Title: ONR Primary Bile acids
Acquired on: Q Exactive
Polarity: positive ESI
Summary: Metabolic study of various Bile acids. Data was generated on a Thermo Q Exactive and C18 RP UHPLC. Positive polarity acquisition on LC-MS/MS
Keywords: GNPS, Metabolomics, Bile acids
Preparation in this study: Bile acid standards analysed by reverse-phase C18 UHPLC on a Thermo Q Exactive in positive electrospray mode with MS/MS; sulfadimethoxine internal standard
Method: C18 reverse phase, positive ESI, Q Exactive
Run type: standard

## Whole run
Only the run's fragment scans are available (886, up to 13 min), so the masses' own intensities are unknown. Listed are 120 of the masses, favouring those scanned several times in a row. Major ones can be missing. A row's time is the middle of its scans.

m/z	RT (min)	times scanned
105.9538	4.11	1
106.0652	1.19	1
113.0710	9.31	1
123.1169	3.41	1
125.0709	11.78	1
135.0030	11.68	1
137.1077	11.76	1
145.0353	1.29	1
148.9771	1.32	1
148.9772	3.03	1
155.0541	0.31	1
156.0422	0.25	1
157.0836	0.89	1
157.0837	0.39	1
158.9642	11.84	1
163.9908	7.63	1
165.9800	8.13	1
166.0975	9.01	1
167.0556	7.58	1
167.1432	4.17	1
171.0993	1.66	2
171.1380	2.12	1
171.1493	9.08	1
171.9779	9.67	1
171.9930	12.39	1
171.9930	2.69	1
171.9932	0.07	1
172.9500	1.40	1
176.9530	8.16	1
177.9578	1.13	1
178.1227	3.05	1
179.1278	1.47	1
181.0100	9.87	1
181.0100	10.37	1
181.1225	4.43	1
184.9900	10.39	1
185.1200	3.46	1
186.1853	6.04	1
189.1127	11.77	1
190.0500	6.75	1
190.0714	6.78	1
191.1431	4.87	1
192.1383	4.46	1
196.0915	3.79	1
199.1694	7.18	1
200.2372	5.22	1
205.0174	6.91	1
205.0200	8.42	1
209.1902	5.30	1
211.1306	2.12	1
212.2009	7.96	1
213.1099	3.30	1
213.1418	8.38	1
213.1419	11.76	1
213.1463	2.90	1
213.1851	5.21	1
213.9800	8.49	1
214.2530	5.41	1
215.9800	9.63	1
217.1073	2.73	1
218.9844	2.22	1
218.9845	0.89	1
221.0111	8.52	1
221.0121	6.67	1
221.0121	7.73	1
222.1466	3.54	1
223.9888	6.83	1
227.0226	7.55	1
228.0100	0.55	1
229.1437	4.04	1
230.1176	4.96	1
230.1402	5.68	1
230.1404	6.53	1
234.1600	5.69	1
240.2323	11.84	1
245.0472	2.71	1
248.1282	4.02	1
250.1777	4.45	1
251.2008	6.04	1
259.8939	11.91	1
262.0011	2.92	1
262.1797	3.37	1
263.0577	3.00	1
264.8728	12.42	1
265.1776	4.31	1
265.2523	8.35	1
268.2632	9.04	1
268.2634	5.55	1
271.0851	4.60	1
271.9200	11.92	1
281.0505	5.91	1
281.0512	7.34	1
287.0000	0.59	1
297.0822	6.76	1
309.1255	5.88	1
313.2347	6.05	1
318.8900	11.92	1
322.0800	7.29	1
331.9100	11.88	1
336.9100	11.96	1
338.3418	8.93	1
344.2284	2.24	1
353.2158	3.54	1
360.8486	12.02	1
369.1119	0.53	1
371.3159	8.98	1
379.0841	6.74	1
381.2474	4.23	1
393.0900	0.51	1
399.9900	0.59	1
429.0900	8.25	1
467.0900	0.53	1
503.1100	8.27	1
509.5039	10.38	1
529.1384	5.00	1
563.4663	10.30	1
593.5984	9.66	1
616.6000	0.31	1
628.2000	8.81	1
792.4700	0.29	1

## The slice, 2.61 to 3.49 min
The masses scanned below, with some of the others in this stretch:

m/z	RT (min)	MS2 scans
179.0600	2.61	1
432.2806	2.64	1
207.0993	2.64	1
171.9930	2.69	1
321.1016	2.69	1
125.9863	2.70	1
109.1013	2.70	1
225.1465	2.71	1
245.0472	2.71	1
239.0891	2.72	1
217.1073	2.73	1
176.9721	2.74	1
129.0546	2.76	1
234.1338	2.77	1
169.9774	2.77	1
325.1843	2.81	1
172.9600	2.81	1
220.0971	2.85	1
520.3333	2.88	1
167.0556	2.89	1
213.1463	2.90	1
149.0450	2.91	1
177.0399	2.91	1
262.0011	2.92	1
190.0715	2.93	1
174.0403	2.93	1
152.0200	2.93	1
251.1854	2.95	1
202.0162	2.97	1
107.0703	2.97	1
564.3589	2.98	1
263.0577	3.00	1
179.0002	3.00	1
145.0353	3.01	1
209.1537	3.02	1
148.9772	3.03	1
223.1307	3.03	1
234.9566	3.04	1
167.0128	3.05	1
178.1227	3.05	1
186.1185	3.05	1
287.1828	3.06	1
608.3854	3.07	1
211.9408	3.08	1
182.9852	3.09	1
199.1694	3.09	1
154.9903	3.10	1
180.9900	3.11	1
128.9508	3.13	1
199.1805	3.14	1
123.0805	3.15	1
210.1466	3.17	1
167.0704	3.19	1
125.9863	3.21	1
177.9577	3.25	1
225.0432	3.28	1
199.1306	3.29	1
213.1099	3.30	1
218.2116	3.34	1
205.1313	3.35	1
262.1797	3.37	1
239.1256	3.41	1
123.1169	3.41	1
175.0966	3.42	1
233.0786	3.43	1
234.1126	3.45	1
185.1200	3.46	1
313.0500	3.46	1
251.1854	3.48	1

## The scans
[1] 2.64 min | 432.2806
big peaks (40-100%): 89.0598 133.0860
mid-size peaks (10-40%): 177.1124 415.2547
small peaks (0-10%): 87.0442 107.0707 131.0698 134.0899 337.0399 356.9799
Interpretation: Likely Nonaethylene glycol, OCCOCCOCCOCCOCCOCCOCCOCCOCCO (C18H38O10, [M+NH4]+). Likely class: Organooxygen compounds.
Annotated peaks:
87.0442 = C4H7O2+
89.0598 = C4H9O2+ (*CCOCCO)
133.0860 = C6H13O3+ (*CCOCCOCCO)
177.1124 = C8H17O4+ (*CCOCCOCCOCCO)
415.2547 = C18H39O10+ loss of NH3
Ranked candidates for C18H38O10 [M+NH4]+:
Nonaethylene glycol, OCCOCCOCCOCCOCCOCCOCCOCCOCCO (88%)
none of these (12%)

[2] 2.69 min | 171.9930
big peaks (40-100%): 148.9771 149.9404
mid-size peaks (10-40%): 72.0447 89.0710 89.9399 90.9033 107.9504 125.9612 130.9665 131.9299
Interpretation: Likely inorganic or metal-containing ion.

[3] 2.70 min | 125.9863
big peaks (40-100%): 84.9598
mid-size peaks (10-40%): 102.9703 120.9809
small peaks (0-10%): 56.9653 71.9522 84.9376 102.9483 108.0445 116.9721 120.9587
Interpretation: Likely inorganic or metal-containing ion.

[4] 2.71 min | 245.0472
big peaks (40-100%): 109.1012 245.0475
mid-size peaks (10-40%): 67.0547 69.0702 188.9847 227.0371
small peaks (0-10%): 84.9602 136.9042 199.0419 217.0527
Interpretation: Reads as iron adduct ion (FeC9H17O4+).

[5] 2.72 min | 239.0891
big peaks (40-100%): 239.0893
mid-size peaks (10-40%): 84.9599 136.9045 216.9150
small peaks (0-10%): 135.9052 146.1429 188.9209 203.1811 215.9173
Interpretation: Ion formula C10H16NaO5+; adduct and structure open. Another ion of the same compound would help confirm this.

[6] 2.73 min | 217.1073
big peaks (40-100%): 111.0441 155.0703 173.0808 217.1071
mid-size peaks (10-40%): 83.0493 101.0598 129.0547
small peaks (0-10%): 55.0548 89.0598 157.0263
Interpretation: [M+H]+ of C10H16O5; best candidate, uncertain: Lactone G (AA-DEG), O=C1CCCCC(=O)OCCOCCO1.
Annotated peaks:
55.0548 = C4H7+ loss of C6H10O5
83.0493 = C5H7O+ loss of C5H10O4
101.0598 = C5H9O2+ loss of C5H8O3
111.0441 = C6H7O2+ loss of C4H10O3
129.0547 = C6H9O3+ loss of C4H8O2
155.0703 = C8H11O3+ loss of C2H6O2
173.0808 = C8H13O4+ loss of C2H4O
217.1071 = C10H17O5+ (precursor)
Ranked candidates for C10H16O5 [M+H]+:
Lactone G (AA-DEG), O=C1CCCCC(=O)OCCOCCO1 (62%)
none of these (38%)

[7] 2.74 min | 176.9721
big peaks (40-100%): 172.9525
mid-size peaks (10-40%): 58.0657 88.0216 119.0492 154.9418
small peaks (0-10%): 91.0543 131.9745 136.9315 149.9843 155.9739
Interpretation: Reads as iron adduct ion (FeC3H7NO4+).

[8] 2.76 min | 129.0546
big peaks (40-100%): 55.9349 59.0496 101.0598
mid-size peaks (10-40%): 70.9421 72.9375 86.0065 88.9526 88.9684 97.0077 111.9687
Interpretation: Ion formula C6H9O3+; adduct and structure open. May be an in-source fragment.

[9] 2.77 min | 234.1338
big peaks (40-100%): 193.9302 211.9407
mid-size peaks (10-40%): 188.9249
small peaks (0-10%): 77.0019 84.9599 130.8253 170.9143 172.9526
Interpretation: Ion formula probably C10H20NO5+. Another ion of the same compound would help confirm this. Some main peaks are unassigned, so the spectrum may be mixed.

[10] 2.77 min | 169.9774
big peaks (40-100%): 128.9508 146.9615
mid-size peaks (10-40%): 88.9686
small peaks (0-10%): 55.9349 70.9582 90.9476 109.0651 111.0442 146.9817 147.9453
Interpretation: Likely inorganic or metal-containing ion.

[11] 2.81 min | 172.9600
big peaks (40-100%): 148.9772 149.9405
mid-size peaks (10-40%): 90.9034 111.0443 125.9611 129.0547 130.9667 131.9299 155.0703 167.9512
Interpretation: Likely inorganic or metal-containing ion.

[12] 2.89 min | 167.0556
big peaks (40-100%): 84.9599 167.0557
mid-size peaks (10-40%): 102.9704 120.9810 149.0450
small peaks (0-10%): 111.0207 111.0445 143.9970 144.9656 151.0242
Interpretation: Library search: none. Formula: undetermined. Precursor loses H2O to 149.0450.

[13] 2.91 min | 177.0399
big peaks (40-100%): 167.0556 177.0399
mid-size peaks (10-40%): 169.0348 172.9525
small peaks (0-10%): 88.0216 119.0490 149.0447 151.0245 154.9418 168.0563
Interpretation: Likely siloxane background ion.

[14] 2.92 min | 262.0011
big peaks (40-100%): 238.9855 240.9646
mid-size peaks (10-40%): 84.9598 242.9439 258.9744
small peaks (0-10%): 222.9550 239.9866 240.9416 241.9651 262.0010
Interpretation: Likely inorganic or metal-containing ion.

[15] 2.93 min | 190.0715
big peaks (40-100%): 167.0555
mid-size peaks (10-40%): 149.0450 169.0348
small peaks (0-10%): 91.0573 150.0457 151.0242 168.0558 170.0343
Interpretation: Likely siloxane background ion.

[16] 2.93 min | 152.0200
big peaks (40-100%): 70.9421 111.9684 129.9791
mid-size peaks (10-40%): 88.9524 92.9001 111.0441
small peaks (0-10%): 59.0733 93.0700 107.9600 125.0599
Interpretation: Likely inorganic or metal-containing ion.

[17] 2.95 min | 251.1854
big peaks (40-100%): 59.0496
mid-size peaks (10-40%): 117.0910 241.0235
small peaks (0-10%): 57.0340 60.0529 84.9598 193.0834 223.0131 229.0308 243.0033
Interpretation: [M+H]+ of C12H26O5; best candidate, uncertain: Tetrapropylene glycol, CC(O)COC(C)COC(C)COC(C)CO.
Annotated peaks:
57.0340 = C3H5O+
59.0496 = C3H7O+ loss of C9H20O4
117.0910 = C6H13O2+ loss of C6H14O3
Ranked candidates for C12H26O5 [M+H]+:
Tetrapropylene glycol, CC(O)COC(C)COC(C)COC(C)CO (52%)
CC(O)COCC(C)OC(C)COCC(C)O (7%)
1-[2-[2-(2-hydroxypropoxy)propoxy]propoxy]propan-2-ol, CC(O)COCC(C)OCC(C)OCC(C)O (6%)
3-[3-[3-(3-hydroxypropoxy)propoxy]propoxy]propan-1-ol, OCCCOCCCOCCCOCCCO (4%)
none of these (31%)

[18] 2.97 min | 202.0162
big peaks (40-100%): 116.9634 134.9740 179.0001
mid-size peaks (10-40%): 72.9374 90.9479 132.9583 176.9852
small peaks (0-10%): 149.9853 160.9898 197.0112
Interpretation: Likely inorganic or metal-containing ion.

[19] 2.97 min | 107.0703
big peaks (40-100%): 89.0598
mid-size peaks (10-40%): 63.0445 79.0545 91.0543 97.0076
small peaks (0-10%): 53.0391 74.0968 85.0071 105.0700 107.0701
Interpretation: [M+H]+ of C4H10O3; best candidate, uncertain: Diethylene glycol, OCCOCCO. The call may need more than this one scan.
Annotated peaks:
53.0391 = C4H5+ loss of 3 H2O
63.0445 = C2H7O2+ loss of C2H4O
89.0598 = C4H9O2+ loss of H2O
107.0701 = C4H11O3+ (precursor)
Ranked candidates for C4H10O3 [M+H]+:
Diethylene glycol, OCCOCCO (55%)
none of these (45%)

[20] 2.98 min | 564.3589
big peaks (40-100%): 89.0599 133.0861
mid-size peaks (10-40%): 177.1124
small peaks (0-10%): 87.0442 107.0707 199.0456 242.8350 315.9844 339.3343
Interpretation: C24H50O13, seen as [M+NH4]+; assigned to dodecaethylene glycol, OCCOCCOCCOCCOCCOCCOCCOCCOCCOCCOCCOCCO.
Annotated peaks:
87.0442 = C4H7O2+
89.0599 = C4H9O2+ (*CCOCCO)
133.0861 = C6H13O3+ (*CCOCCOCCO)
177.1124 = C8H17O4+ (*CCOCCOCCOCCO)
Ranked candidates for C24H50O13 [M+NH4]+:
dodecaethylene glycol, OCCOCCOCCOCCOCCOCCOCCOCCOCCOCCOCCOCCO (96%)
none of these (4%)

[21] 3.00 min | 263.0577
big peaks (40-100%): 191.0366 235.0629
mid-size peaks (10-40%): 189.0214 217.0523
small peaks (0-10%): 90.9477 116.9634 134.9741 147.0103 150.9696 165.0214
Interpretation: Reads as iron adduct ion (FeC9H19O5+).

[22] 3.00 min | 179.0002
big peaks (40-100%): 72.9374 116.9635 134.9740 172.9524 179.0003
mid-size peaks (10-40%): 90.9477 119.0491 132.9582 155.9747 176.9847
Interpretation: Likely inorganic or metal-containing ion.

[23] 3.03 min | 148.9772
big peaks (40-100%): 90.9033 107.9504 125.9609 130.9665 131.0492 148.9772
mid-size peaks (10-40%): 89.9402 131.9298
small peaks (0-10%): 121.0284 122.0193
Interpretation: Reads as iron adduct ion (FeC2H7NO3+).

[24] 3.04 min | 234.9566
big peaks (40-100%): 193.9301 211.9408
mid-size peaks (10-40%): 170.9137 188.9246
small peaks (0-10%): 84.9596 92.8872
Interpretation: Likely inorganic or metal-containing ion.

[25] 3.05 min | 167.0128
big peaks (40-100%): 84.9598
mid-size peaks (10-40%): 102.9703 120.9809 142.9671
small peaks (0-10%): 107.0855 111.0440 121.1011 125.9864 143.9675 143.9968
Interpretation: Likely inorganic or metal-containing ion.

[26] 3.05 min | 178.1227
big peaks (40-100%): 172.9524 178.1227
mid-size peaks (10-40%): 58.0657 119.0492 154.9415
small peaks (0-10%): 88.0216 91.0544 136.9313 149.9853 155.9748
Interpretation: Ion formula probably C11H16NO+. Some main peaks are unassigned, so the spectrum may be mixed.

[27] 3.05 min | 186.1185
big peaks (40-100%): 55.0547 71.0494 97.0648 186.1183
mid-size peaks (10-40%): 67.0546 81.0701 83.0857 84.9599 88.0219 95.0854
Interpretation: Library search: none. Formula: undetermined.

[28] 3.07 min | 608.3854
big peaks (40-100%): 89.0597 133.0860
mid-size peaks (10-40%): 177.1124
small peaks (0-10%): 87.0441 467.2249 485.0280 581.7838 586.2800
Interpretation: C26H54O14, seen as [M+NH4]+; assigned to HO-PEG13-OH, OCCOCCOCCOCCOCCOCCOCCOCCOCCOCCOCCOCCOCCO.
Annotated peaks:
87.0441 = C4H7O2+
89.0597 = C4H9O2+ (*CCOCCO)
133.0860 = C6H13O3+ (*CCOCCOCCO)
177.1124 = C8H17O4+ (*CCOCCOCCOCCO)
Ranked candidates for C26H54O14 [M+NH4]+:
HO-PEG13-OH, OCCOCCOCCOCCOCCOCCOCCOCCOCCOCCOCCOCCOCCO (96%)
none of these (4%)

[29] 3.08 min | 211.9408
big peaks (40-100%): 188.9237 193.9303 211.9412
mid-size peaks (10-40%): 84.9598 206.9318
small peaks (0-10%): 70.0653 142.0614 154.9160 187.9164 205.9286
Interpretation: Likely inorganic or metal-containing ion.

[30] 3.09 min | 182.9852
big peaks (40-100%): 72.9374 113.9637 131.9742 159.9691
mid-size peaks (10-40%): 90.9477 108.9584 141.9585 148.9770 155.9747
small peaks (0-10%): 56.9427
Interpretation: Likely inorganic or metal-containing ion.

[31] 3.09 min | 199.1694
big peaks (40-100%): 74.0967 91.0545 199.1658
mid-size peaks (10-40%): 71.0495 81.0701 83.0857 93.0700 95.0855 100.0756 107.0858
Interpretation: Likely formula C12H22O2 ([M+H]+, ion C12H23O2+).
Annotated peaks:
71.0495 = C4H7O+ loss of C8H16O
81.0701 = C6H9+ loss of C6H14O2
83.0857 = C6H11+ loss of C6H12O2
91.0545 = C7H7+
93.0700 = C7H9+
95.0855 = C7H11+ loss of C5H12O2
107.0858 = C8H11+

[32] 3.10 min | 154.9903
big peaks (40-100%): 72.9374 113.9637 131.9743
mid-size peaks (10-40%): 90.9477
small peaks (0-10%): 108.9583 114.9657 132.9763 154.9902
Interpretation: Likely inorganic or metal-containing ion.

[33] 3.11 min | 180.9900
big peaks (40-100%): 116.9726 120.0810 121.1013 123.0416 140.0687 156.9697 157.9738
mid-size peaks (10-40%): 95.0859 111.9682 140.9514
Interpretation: Likely inorganic or metal-containing ion. A better scan would help confirm this.

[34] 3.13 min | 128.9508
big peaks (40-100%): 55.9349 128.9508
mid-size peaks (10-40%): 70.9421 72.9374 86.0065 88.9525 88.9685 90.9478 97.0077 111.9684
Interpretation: Likely inorganic or metal-containing ion.

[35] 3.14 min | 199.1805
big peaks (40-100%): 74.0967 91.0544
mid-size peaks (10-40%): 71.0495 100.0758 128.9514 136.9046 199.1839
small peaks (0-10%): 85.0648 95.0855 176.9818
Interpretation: Likely formula C11H22N2O ([M+H]+, ion C11H23N2O+). A better scan would help confirm this.
Annotated peaks:
71.0495 = C4H7O+ loss of C7H16N2
74.0967 = C4H12N+ loss of C7H11NO
85.0648 = C5H9O+ loss of C6H14N2
91.0544 = C7H7+
95.0855 = C7H11+ loss of C4H12N2O
100.0758 = C5H10NO+ loss of C6H13N
Ranked candidates for C11H22N2O [M+H]+:
3-cyclohexyl-1,1-diethylurea, CCN(CC)C(=O)NC1CCCCC1 (19%)
none of these (81%)

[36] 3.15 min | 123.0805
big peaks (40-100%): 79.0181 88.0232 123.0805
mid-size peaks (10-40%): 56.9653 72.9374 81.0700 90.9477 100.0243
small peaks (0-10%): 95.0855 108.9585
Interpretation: Likely formula C8H10O ([M+H]+, ion C8H11O+).

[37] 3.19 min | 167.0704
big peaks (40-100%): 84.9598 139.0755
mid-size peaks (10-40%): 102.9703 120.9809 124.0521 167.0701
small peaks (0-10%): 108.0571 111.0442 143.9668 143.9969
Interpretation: Ion formula probably C9H11O3+. Some main peaks are unassigned, so the spectrum may be mixed.

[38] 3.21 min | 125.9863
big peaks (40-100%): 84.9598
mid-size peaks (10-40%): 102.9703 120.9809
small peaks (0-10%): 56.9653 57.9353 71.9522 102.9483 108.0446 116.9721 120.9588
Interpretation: Likely inorganic or metal-containing ion.

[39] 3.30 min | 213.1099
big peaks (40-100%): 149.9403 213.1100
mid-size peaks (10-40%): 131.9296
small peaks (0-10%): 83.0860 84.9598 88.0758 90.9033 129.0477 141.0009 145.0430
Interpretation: Likely inorganic or metal-containing ion.

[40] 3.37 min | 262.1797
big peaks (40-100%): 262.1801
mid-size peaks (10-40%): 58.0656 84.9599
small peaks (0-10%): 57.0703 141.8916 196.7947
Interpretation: Ion formula C16H24NO2+; adduct and structure open. A better scan would help confirm this.

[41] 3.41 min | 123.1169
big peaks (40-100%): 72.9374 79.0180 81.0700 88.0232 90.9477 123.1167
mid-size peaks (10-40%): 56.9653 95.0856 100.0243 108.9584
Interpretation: Ion formula C9H15+; adduct and structure open. Some main peaks are unassigned, so the spectrum may be mixed.

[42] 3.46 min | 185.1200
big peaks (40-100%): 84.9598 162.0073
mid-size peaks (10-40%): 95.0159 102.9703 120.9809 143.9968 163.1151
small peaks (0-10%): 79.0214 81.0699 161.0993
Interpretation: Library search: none. Formula: undetermined.

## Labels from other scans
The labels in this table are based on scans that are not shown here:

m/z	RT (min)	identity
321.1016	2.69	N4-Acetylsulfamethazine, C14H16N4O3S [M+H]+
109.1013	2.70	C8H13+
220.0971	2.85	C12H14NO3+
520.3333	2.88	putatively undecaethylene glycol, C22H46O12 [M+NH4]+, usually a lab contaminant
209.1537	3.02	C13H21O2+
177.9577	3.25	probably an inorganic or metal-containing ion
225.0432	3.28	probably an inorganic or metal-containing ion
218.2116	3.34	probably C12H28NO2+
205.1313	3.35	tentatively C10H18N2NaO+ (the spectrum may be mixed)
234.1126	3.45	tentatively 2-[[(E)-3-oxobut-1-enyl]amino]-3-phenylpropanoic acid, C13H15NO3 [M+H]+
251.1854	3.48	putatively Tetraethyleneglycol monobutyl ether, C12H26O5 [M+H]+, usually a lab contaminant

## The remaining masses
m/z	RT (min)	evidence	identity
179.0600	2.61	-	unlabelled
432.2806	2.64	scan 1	likely Nonaethylene glycol, C18H38O10 [M+NH4]+, usually a lab contaminant
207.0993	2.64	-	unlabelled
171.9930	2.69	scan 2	probably an inorganic or metal-containing ion
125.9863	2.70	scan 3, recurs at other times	probably an inorganic or metal-containing ion (perhaps background, or a peak's tail)
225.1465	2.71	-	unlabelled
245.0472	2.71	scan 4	probably an iron adduct ion
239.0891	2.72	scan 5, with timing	probably [M+Na]+ of the molecule that gives 217.1073 (tentatively Lactone G (AA-DEG)), usually a lab contaminant
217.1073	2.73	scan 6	tentatively Lactone G (AA-DEG), C10H16O5 [M+H]+, usually a lab contaminant
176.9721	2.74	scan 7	probably an iron adduct ion
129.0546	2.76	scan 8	probably C6H9O3+
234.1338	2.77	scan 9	tentatively C10H20NO5+ (the spectrum may be mixed)
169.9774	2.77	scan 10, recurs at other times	probably an inorganic or metal-containing ion (perhaps background, or a peak's tail)
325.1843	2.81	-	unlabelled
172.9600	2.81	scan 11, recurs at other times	probably an inorganic or metal-containing ion (perhaps background, or a peak's tail)
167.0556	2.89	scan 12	unlabelled
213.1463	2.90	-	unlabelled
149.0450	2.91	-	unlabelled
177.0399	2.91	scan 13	probably a siloxane background ion
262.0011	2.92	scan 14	probably an inorganic or metal-containing ion
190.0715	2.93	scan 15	probably a siloxane background ion
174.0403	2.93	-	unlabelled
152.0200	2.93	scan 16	probably an inorganic or metal-containing ion
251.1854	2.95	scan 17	tentatively Tetrapropylene glycol, C12H26O5 [M+H]+, usually a lab contaminant
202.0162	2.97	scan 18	probably an inorganic or metal-containing ion
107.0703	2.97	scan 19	tentatively Diethylene glycol, C4H10O3 [M+H]+, usually a lab contaminant
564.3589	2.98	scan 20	dodecaethylene glycol, C24H50O13 [M+NH4]+, usually a lab contaminant
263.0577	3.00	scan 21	probably an iron adduct ion
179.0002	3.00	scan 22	probably an inorganic or metal-containing ion
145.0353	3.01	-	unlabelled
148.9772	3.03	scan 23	probably an iron adduct ion
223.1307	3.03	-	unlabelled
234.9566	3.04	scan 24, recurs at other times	probably an inorganic or metal-containing ion (perhaps background, or a peak's tail)
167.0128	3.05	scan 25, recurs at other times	probably an inorganic or metal-containing ion (perhaps background, or a peak's tail)
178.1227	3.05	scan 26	tentatively C11H16NO+ (the spectrum may be mixed)
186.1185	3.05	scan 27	unlabelled
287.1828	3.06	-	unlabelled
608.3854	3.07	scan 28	HO-PEG13-OH, C26H54O14 [M+NH4]+, usually a lab contaminant
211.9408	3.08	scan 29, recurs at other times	probably an inorganic or metal-containing ion (perhaps background, or a peak's tail)
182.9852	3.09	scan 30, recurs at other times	probably an inorganic or metal-containing ion (perhaps background, or a peak's tail)
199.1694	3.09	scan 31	probably C12H22O2 [M+H]+
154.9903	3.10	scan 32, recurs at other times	probably an inorganic or metal-containing ion (perhaps background, or a peak's tail)
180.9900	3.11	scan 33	probably an inorganic or metal-containing ion
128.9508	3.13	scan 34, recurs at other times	probably an inorganic or metal-containing ion (perhaps background, or a peak's tail)
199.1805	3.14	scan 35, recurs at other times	probably C11H22N2O [M+H]+ (perhaps background, or a peak's tail)
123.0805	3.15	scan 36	probably C8H10O [M+H]+
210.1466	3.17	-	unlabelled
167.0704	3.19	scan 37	tentatively C9H11O3+ (the spectrum may be mixed)
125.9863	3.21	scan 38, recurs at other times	probably an inorganic or metal-containing ion (perhaps background, or a peak's tail)
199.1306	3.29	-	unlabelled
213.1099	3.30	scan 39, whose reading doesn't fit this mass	unlabelled
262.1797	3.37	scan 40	probably C16H24NO2+
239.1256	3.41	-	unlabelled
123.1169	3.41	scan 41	probably C9H15+ (the spectrum may be mixed)
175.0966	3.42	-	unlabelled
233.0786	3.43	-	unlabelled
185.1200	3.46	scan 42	unlabelled
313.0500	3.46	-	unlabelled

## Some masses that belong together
- At 2.73 min, 2 masses probably come from one molecule, tentatively Lactone G (AA-DEG) (C10H16O5), usually a lab contaminant: 217.1073 [M+H]+ and 239.0891 [M+Na]+.